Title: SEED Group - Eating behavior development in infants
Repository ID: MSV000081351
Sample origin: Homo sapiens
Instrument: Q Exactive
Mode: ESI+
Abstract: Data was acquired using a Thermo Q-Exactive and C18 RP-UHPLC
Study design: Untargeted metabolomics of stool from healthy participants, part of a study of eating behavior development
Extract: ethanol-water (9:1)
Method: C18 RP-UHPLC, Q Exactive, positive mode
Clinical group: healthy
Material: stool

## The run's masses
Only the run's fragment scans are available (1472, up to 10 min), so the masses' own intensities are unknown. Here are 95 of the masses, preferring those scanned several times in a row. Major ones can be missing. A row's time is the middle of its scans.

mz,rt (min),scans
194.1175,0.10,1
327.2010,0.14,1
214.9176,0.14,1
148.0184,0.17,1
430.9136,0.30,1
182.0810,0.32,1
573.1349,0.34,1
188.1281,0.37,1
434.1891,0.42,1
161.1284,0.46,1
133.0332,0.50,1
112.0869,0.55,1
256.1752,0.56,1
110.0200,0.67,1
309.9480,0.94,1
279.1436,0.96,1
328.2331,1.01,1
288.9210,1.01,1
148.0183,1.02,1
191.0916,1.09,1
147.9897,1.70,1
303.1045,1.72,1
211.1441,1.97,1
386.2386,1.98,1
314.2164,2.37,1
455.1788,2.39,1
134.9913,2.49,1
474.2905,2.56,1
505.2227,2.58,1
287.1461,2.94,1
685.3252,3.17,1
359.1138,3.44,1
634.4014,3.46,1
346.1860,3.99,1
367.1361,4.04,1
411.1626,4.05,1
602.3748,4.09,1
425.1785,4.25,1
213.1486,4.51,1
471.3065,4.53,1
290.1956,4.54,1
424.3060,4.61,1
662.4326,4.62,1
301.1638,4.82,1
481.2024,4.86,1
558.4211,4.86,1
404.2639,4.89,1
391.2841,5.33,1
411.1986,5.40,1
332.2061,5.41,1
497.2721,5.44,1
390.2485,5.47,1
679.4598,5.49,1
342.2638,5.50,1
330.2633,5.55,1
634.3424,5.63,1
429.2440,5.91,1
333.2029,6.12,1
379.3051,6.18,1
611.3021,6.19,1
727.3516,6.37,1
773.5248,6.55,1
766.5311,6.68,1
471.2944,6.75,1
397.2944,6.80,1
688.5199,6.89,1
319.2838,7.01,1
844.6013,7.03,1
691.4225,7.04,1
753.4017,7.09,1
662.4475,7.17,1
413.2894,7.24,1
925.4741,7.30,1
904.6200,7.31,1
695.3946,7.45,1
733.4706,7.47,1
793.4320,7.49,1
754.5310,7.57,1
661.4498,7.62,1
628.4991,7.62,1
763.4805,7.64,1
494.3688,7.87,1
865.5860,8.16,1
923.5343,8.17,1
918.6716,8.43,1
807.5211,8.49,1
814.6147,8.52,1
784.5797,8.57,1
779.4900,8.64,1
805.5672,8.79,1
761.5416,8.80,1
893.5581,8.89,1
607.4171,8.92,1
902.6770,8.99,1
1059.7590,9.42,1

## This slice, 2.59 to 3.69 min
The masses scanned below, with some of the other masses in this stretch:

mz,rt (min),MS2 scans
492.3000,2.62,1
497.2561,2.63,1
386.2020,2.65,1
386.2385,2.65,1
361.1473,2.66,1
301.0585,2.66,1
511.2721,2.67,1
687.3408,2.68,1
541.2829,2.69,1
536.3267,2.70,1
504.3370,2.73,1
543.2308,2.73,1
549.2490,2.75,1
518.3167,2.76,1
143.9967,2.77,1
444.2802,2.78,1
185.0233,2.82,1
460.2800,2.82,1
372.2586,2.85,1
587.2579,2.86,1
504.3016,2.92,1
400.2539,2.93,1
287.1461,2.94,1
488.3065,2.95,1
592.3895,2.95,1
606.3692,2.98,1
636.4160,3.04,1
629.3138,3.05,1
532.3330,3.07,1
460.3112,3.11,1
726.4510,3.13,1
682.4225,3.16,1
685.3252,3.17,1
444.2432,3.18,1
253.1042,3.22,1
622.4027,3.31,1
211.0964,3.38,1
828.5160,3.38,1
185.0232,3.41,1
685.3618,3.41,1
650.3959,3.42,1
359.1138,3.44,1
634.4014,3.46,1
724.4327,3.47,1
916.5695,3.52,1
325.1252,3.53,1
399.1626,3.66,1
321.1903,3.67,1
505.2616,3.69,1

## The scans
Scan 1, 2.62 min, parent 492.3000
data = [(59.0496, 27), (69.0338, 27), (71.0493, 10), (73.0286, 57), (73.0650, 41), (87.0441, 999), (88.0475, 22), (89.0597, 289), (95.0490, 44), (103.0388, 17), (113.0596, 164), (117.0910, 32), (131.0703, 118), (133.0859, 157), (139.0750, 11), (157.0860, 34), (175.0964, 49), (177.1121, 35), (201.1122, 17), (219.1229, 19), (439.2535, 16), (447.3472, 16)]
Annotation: [M+NH4]+ of C20H42O12; a weak lead is OCCOCCOCCOCCOCCOOCCOCCOCCOCCOCCO or something close to it. Class: Organooxygen compounds.
Annotated peaks: 73.0286 = C3H5O2+ | 73.0650 = C4H9O+ | 87.0441 = C4H7O2+ | 89.0597 = C4H9O2+ | 95.0490 = C6H7O+ | 113.0596 = C6H9O2+ | 131.0703 = C6H11O3+ | 175.0964 = C8H15O4+
Candidates for C20H42O12 [M+NH4]+, with the chance of each: 20% OCCOCCOCCOCCOCCOOCCOCCOCCOCCOCCO | 80% other

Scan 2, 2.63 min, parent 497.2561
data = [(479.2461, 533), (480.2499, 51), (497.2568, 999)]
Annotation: Elutes with scan 1, and together they fit one molecule, C20H42O12, as [M+NH4]+ there and [M+Na]+ here. [M+Na]+ of C20H42O12; a weak lead is OCCOCCOCCOCCOCCOOCCOCCOCCOCCOCCO or something close to it. Another ion of the same compound would help confirm this.
Annotated peaks: 479.2461 = C20H40NaO11+ (loss of H2O) | 497.2568 = C20H42NaO12+ (precursor)

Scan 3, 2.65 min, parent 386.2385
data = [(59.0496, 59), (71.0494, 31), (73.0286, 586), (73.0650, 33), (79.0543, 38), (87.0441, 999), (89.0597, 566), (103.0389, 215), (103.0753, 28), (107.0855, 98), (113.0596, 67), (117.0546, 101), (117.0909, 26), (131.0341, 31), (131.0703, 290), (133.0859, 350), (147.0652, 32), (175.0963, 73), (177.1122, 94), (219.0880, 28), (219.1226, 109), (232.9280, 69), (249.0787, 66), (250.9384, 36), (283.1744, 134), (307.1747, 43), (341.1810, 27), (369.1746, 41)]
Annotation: C16H36NO9+; most likely C16H32O9 as [M+NH4]+. No structure assigned.
Annotated peaks: 59.0496 = C3H7O+ | 73.0286 = C3H5O2+ | 87.0441 = C4H7O2+ | 89.0597 = C4H9O2+ | 103.0389 = C4H7O3+ | 107.0855 = C8H11+ | 113.0596 = C6H9O2+ | 117.0546 = C5H9O3+ | 131.0703 = C6H11O3+ | 175.0963 = C8H15O4+ | 177.1122 = C8H17O4+ | 283.1744 = C12H27O7+ (loss of C4H9NO2) | 307.1747 = C14H27O7+
Candidates for C16H32O9 [M+NH4]+, with the chance of each: 9% COC(=O)CCOCCOCCOCCOCCOCCOCCO | 5% CCOC(=O)COCCOCCOCCOCCOCCOCCO | 86% other

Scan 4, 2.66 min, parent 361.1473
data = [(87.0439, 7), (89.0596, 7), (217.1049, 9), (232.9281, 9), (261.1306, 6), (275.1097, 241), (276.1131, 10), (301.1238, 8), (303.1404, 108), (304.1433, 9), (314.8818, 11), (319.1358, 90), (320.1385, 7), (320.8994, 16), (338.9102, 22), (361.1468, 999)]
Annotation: [M+Na]+ of C14H26O9; best candidate, uncertain: CC(=O)OCCOCCOCCOCCOCCOCC(=O)O.
Annotated peaks: 275.1097 = C10H20NaO7+ (loss of C4H6O2) | 303.1404 = C12H24NaO7+ (loss of C2H2O2) | 319.1358 = C12H24NaO8+ (loss of C2H2O) | 361.1468 = C14H26NaO9+ (precursor)
Candidates for C14H26O9 [M+Na]+, with the chance of each: 52% CC(=O)OCCOCCOCCOCCOCCOCC(=O)O | 48% other

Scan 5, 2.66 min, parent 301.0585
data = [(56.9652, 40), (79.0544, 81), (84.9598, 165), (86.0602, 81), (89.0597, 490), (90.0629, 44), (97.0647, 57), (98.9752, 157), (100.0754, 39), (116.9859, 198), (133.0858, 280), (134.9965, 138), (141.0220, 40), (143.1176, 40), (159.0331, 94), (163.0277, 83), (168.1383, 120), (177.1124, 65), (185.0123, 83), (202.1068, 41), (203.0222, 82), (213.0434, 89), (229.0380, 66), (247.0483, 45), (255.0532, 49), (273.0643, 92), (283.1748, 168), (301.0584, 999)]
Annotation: Likely metal adduct ion. This scan alone may not settle the call.

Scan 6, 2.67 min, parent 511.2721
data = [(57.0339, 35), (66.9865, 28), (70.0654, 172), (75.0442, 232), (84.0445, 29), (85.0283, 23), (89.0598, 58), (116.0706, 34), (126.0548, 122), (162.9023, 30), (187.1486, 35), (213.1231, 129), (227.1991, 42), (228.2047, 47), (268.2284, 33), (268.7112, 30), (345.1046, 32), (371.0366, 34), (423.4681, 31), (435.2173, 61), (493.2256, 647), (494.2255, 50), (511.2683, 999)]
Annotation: Small ions: 116.0706 C5H10NO2+, 89.0598 C4H9O2+, 75.0442 C3H7O2+, 70.0654 C4H8N+, 57.0339 C3H5O+.

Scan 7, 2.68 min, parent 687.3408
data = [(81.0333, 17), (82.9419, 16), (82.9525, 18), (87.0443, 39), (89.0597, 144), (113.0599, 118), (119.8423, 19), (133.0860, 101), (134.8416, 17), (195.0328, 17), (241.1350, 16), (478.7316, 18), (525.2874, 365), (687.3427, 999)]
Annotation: C28H56NaO17+; most likely C28H56O17 as [M+Na]+. No structure assigned. This scan alone may not settle the call.
Annotated peaks: 81.0333 = C5H5O+ | 87.0443 = C4H7O2+ | 89.0597 = C4H9O2+ | 113.0599 = C6H9O2+ | 525.2874 = C22H46NaO12+ (loss of C6H10O5) | 687.3427 = C28H56NaO17+ (precursor)
Candidates for C28H56O17 [M+Na]+, with the chance of each: 13% OCCOCCOCCOCCOCCOCCOCCOCCOCCOCCOCCOC1OC(CO)C(O)C(O)C1O (in silico) | 87% other

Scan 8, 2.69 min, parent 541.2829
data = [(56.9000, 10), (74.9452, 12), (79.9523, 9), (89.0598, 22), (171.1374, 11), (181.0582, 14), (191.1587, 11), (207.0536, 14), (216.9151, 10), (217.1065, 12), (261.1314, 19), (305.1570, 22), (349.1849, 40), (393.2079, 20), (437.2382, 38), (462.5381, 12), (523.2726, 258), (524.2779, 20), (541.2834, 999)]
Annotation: C22H46NaO13+; most likely C22H46O13 as [M+Na]+. No structure assigned.
Annotated peaks: 89.0598 = C4H9O2+ | 171.1374 = C10H19O2+ | 217.1065 = C10H17O5+ | 305.1570 = C12H26NaO7+ | 349.1849 = C14H30NaO8+ (loss of C8H16O5) | 393.2079 = C16H34NaO9+ (loss of C6H12O4) | 523.2726 = C22H44NaO12+ (loss of H2O) | 541.2834 = C22H46NaO13+ (precursor)
Candidates for C22H46O13 [M+Na]+, with the chance of each: 8% OCCOCCOCCOCCOCCOCCOCCOCCOCCOCCOCC(O)O (in silico) | 6% OCCOCCOCCOCCOCCOCCOCCOCCOCCOCCOCCOO (in silico) | 86% other

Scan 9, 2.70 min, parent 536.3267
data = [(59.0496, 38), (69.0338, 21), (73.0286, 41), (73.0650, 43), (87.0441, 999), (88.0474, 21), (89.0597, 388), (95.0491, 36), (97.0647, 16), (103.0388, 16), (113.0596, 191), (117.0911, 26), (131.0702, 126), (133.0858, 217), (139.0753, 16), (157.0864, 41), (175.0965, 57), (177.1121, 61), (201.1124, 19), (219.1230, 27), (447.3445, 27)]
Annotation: Elutes with scan 8, and the two masses fit one molecule, C22H46O13, as [M+Na]+ there and [M+NH4]+ here. That would make the ion C22H50NO13+.
Annotated peaks: 73.0286 = C3H5O2+ | 73.0650 = C4H9O+ | 87.0441 = C4H7O2+ | 89.0597 = C4H9O2+ | 113.0596 = C6H9O2+ | 131.0702 = C6H11O3+ | 157.0864 = C8H13O3+ | 175.0965 = C8H15O4+ | 177.1121 = C8H17O4+

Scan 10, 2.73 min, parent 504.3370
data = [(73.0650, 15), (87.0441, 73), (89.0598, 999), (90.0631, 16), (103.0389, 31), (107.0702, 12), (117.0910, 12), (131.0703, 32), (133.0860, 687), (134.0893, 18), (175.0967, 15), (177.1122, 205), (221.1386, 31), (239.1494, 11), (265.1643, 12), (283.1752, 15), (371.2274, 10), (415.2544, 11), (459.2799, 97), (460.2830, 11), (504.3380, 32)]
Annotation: [M+NH4]+ of C22H46O11; best candidate, uncertain: CCOCCOCCOCCOCCOCCOCCOCCOCCOCCOCCO. Class: Organooxygen compounds.
Annotated peaks: 87.0441 = C4H7O2+ | 89.0598 = C4H9O2+ | 177.1122 = C8H17O4+ | 459.2799 = C20H43O11+ (loss of C2H7N) | 504.3380 = C22H50NO11+ (precursor)
Candidates for C22H46O11 [M+NH4]+, with the chance of each: 64% CCOCCOCCOCCOCCOCCOCCOCCOCCOCCOCCO | 3% OCCOCCOCCOCCOCCCCOCCOCCOCCOCCOCCO | 33% other

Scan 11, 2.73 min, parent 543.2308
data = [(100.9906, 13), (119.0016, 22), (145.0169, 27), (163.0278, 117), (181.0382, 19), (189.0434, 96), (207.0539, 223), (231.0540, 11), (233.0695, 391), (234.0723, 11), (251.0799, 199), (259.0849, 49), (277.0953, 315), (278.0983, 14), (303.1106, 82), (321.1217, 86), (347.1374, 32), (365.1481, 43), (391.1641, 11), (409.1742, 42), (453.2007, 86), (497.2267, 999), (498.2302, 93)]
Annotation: Best ion formula, uncertain: C26H36N2NaO9+. Another ion of the same compound would help confirm this.
Annotated peaks: 189.0434 = C11H6N2Na+ | 303.1106 = C17H16N2NaO2+ | 321.1217 = C17H18N2NaO3+ | 365.1481 = C19H22N2NaO4+ (loss of C7H14O5) | 497.2267 = C25H34N2NaO7+ (loss of CH2O2)

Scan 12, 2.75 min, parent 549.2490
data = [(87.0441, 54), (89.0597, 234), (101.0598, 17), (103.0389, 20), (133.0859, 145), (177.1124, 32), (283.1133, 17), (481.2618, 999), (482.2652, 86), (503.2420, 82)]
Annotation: Tentative formulas, best first: C27H42NaO8S+, score 0.14. Small ions: 89.0597 C4H9O2+, 87.0441 C4H7O2+.

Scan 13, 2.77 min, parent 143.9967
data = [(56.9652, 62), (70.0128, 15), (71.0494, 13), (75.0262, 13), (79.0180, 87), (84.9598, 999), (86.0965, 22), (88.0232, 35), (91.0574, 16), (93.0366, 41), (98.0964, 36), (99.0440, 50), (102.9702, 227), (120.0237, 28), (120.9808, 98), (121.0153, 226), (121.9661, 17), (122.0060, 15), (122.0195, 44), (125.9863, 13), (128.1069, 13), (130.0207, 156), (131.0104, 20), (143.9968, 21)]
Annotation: Likely inorganic or metal-containing ion. This scan alone may not settle the call.

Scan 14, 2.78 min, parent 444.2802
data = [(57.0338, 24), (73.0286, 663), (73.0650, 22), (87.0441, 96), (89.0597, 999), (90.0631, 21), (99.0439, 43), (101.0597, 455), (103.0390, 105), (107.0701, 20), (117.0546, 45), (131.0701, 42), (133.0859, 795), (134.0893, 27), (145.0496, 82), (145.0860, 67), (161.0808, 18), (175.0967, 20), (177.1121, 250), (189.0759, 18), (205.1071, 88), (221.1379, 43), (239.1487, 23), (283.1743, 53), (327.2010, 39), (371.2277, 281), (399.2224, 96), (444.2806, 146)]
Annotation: C19H42NO10+; most likely C19H38O10 as [M+NH4]+. No structure assigned.
Annotated peaks: 73.0286 = C3H5O2+ | 87.0441 = C4H7O2+ | 89.0597 = C4H9O2+ | 99.0439 = C5H7O2+ | 101.0597 = C5H9O2+ | 103.0390 = C4H7O3+ | 117.0546 = C5H9O3+ | 131.0701 = C6H11O3+ | 145.0496 = C6H9O4+ | 145.0860 = C7H13O3+ | 177.1121 = C8H17O4+ | 205.1071 = C9H17O5+ | 221.1379 = C10H21O5+ | 283.1743 = C12H27O7+ (loss of C7H15NO3) | 371.2277 = C16H35O9+ (loss of C3H7NO) | 399.2224 = C17H35O10+ (loss of C2H7N) | 444.2806 = C19H42NO10+ (precursor)
Candidates for C19H38O10 [M+NH4]+, with the chance of each: 43% CCOC(=O)CCOCCOCCOCCOCCOCCOCCOCCO | 5% OCCOCCOCCOCCOCCOCCOCCOCCOCC1CO1 | 52% other

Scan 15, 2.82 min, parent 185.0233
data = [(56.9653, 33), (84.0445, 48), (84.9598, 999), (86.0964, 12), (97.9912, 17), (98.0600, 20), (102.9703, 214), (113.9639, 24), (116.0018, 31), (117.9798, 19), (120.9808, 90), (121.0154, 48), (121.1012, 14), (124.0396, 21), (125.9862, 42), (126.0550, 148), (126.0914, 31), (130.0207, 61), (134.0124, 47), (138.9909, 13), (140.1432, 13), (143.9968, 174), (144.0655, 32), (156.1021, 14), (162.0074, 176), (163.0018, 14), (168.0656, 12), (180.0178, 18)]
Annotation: Likely calcium adduct ion: CaC5H9N2O3+.

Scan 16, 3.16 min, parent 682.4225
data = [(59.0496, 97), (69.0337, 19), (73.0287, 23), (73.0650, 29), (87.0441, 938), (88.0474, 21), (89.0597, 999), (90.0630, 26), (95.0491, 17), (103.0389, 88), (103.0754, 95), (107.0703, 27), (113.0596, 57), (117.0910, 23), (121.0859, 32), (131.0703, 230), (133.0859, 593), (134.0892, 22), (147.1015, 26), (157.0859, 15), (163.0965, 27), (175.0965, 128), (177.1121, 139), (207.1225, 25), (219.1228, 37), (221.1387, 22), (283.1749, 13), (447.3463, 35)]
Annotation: C29H64NO16+; most likely C29H60O16 as [M+NH4]+. No structure assigned.
Annotated peaks: 59.0496 = C3H7O+ | 87.0441 = C4H7O2+ | 89.0597 = C4H9O2+ | 103.0389 = C4H7O3+ | 103.0754 = C5H11O2+ | 113.0596 = C6H9O2+ | 131.0703 = C6H11O3+ | 175.0965 = C8H15O4+ | 177.1121 = C8H17O4+

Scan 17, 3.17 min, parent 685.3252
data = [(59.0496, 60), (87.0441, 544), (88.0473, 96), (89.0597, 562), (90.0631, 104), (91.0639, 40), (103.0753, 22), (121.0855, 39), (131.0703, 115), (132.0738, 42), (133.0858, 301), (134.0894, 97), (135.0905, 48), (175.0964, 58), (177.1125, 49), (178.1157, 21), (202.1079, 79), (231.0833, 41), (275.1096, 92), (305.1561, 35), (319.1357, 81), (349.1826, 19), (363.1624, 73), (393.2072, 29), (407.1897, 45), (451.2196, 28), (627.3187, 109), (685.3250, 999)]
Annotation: Small ions: 121.0855 C5H13O3+, 89.0597 C4H9O2+, 87.0441 C4H7O2+, 59.0496 C3H7O+.

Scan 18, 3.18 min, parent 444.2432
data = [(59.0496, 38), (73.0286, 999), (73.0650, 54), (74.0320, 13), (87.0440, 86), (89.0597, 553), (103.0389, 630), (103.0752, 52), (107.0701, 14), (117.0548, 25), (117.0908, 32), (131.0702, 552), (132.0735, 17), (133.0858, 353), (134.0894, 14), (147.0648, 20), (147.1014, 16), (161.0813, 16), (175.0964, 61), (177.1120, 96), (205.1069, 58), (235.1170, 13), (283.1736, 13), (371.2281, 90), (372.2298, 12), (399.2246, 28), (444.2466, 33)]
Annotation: Best ion formula, uncertain: C18H38NO11+.
Annotated peaks: 73.0286 = C3H5O2+ | 73.0650 = C4H9O+ | 87.0440 = C4H7O2+ | 89.0597 = C4H9O2+ | 103.0389 = C4H7O3+ | 103.0752 = C5H11O2+ | 131.0702 = C6H11O3+ | 175.0964 = C8H15O4+ | 177.1120 = C8H17O4+ | 205.1069 = C9H17O5+ | 371.2281 = C16H35O9+ (loss of C2H3NO2) | 444.2466 = C18H38NO11+ (precursor)

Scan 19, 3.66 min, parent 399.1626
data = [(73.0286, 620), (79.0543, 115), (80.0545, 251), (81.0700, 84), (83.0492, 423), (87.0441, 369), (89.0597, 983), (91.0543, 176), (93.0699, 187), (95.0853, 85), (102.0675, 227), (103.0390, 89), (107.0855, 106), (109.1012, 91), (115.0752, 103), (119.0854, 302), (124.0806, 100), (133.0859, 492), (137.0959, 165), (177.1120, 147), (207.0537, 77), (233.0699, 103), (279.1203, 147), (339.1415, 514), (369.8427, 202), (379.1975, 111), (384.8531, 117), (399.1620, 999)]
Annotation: C17H28NaO9+; most likely C17H28O9 as [M+Na]+. No structure assigned. This scan alone may not settle the call.
Annotated peaks: 73.0286 = C3H5O2+ | 79.0543 = C6H7+ | 81.0700 = C6H9+ | 83.0492 = C5H7O+ | 87.0441 = C4H7O2+ | 89.0597 = C4H9O2+ | 91.0543 = C7H7+ | 93.0699 = C7H9+ | 95.0853 = C7H11+ | 103.0390 = C4H7O3+ | 107.0855 = C8H11+ | 109.1012 = C8H13+ | 115.0752 = C6H11O2+ | 119.0854 = C9H11+ | 137.0959 = C9H13O+ | 177.1120 = C8H17O4+ | 279.1203 = C13H20NaO5+ (loss of C4H8O4) | 339.1415 = C15H24NaO7+ (loss of C2H4O2) | 399.1620 = C17H28NaO9+ (precursor)

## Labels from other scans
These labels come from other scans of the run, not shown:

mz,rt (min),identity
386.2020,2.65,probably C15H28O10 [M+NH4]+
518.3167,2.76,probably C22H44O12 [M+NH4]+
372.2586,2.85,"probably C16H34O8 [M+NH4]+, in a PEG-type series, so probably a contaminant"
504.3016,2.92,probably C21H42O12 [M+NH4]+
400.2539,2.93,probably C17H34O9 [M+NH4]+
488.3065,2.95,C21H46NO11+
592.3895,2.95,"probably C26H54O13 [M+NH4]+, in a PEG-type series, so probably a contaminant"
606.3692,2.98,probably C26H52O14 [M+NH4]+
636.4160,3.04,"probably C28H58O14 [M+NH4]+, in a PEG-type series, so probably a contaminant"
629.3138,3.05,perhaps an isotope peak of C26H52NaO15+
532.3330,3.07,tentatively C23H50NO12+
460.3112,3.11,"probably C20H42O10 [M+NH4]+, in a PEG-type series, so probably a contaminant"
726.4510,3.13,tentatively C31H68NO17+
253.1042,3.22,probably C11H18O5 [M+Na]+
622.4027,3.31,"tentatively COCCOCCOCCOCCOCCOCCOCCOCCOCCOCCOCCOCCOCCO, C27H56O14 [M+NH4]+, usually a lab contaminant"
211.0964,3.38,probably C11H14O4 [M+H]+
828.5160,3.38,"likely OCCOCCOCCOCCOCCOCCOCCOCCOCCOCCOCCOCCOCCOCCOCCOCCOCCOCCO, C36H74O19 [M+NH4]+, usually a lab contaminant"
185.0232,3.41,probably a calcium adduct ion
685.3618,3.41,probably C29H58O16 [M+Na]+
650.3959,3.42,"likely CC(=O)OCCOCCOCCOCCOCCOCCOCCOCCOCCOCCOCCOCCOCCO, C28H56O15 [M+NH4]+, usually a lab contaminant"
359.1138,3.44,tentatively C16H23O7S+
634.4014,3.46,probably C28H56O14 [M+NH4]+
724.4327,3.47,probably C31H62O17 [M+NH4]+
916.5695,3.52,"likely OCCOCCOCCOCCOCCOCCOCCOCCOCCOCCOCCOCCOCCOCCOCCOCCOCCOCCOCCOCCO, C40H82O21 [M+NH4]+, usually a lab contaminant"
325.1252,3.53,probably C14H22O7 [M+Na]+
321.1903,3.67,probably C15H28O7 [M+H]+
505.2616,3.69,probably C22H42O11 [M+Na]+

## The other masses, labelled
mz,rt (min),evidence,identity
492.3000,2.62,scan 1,"tentatively OCCOCCOCCOCCOCCOOCCOCCOCCOCCOCCO or an isomer, C20H42O12 [M+NH4]+, usually a lab contaminant"
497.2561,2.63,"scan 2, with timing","probably [M+Na]+ of the molecule that gives 492.3000 (tentatively OCCOCCOCCOCCOCCOOCCOCCOCCOCCOCCO or an isomer), usually a lab contaminant"
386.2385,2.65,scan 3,probably C16H32O9 [M+NH4]+
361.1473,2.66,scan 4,"tentatively CC(=O)OCCOCCOCCOCCOCCOCC(=O)O, C14H26O9 [M+Na]+, usually a lab contaminant"
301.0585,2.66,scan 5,probably a metal adduct ion
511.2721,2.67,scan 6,no label
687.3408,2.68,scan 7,probably C28H56O17 [M+Na]+
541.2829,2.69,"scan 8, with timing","probably [M+Na]+ of the molecule that gives 536.3267 (C22H46O13), in a PEG-type series, so probably a contaminant"
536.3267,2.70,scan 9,"probably C22H46O13 [M+NH4]+, in a PEG-type series, so probably a contaminant"
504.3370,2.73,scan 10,"tentatively CCOCCOCCOCCOCCOCCOCCOCCOCCOCCOCCO, C22H46O11 [M+NH4]+, usually a lab contaminant"
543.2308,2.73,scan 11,tentatively C26H36N2NaO9+
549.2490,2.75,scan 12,no label
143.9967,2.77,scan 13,probably an inorganic or metal-containing ion
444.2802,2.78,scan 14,probably C19H38O10 [M+NH4]+
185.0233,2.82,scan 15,probably a calcium adduct ion
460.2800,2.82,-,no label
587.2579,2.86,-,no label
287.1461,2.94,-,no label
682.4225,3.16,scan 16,probably C29H60O16 [M+NH4]+
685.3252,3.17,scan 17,no label
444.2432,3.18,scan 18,tentatively C18H38NO11+
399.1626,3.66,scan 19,probably C17H28O9 [M+Na]+

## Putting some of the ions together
- At 2.62 min, 2 masses probably come from one molecule, tentatively OCCOCCOCCOCCOCCOOCCOCCOCCOCCOCCO or an isomer (C20H42O12), usually a lab contaminant: 492.3000 [M+NH4]+ and 497.2561 [M+Na]+.
- At 2.70 min, 2 masses probably come from one molecule, C22H46O13, in a PEG-type series, so probably a contaminant: 536.3267 [M+NH4]+ and 541.2829 [M+Na]+.